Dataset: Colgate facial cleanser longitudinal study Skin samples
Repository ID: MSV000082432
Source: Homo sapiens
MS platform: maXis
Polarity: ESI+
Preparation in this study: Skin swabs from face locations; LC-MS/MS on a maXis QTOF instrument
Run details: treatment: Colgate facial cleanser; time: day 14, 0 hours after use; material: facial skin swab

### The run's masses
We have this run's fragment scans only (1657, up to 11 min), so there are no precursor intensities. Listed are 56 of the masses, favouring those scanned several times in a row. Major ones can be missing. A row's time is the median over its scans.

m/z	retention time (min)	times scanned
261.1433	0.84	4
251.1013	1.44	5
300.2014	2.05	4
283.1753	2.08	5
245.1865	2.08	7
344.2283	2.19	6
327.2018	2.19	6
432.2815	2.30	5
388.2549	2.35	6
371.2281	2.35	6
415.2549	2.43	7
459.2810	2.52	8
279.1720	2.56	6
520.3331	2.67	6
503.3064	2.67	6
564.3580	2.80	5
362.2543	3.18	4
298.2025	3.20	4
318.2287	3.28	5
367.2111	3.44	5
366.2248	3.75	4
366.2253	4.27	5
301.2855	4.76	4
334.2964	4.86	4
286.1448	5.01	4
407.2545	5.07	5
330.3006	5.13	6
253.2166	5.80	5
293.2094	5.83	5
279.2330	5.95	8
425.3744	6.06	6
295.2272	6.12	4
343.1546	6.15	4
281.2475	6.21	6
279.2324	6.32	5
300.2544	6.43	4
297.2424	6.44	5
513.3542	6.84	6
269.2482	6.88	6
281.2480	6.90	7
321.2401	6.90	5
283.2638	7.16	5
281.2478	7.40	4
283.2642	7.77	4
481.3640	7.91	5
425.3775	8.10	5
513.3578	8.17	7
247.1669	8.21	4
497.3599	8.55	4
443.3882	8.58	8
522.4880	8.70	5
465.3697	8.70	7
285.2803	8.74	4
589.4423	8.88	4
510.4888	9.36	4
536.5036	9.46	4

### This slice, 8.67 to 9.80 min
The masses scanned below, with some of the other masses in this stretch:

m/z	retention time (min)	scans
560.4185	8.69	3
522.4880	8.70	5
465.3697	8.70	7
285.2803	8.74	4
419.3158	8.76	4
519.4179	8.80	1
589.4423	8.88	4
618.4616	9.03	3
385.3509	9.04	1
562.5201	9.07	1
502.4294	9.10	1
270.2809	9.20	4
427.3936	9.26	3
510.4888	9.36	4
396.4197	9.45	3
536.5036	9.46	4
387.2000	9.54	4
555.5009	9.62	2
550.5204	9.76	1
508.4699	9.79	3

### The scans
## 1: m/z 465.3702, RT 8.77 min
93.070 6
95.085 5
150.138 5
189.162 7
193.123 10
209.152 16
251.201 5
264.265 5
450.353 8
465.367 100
Ion formula C30H50NaO2+; adduct and structure open. Another ion of the same compound would help confirm this. Estimated probability 0.94.
Peak formulas, by exact mass:
  93.070 C7H9+
  95.085 C7H11+
  193.123 C12H17O2+
  251.201 C16H27O2+
  465.367 C30H50NaO2+ (precursor)

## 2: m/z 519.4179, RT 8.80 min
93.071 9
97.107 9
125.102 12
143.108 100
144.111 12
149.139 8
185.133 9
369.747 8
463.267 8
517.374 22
By mass alone: 149.139 C5H17N4O+. No formula scored well. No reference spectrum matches.

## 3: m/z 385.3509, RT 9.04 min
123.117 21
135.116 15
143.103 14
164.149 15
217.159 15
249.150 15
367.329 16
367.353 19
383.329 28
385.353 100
By mass alone: 123.117 C9H15+. No formula scored well. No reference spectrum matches.

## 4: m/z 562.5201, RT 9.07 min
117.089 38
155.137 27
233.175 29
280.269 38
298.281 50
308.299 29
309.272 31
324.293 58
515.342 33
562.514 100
Ion formula probably C36H68NO3+. A better scan would help confirm this. Much of the strong signal is not assigned to this ion.

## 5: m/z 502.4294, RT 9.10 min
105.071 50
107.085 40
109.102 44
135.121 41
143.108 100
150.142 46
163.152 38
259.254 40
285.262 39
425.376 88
By mass alone: 109.102 C8H13+, 107.085 C8H11+, 105.071 C8H9+. No formula scored well. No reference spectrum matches.

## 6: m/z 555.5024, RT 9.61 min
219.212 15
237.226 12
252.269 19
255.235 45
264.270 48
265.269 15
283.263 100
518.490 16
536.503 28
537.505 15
Ion formula probably C34H67O5+. A better scan would help confirm this. Much of the strong signal is not assigned to this ion.

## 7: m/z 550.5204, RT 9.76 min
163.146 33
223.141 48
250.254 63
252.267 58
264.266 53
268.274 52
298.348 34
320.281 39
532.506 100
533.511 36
Ion formula probably C35H68NO3+.

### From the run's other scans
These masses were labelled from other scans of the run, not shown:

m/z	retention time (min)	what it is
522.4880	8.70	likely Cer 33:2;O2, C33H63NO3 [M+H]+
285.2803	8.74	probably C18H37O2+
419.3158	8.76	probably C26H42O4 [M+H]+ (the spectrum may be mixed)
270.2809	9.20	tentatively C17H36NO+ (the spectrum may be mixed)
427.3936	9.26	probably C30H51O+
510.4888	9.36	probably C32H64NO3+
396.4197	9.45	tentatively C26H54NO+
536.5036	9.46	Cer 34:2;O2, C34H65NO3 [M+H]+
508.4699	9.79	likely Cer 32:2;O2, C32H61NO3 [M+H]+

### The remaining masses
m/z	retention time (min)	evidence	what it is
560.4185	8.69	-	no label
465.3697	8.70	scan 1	probably C30H50NaO2+
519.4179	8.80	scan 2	no label
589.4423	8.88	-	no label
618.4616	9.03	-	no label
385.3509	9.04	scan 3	no label
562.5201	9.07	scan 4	tentatively C36H68NO3+ (the spectrum may be mixed)
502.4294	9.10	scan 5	no label
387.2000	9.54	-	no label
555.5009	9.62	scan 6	tentatively C34H67O5+ (the spectrum may be mixed)
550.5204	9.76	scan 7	tentatively C35H68NO3+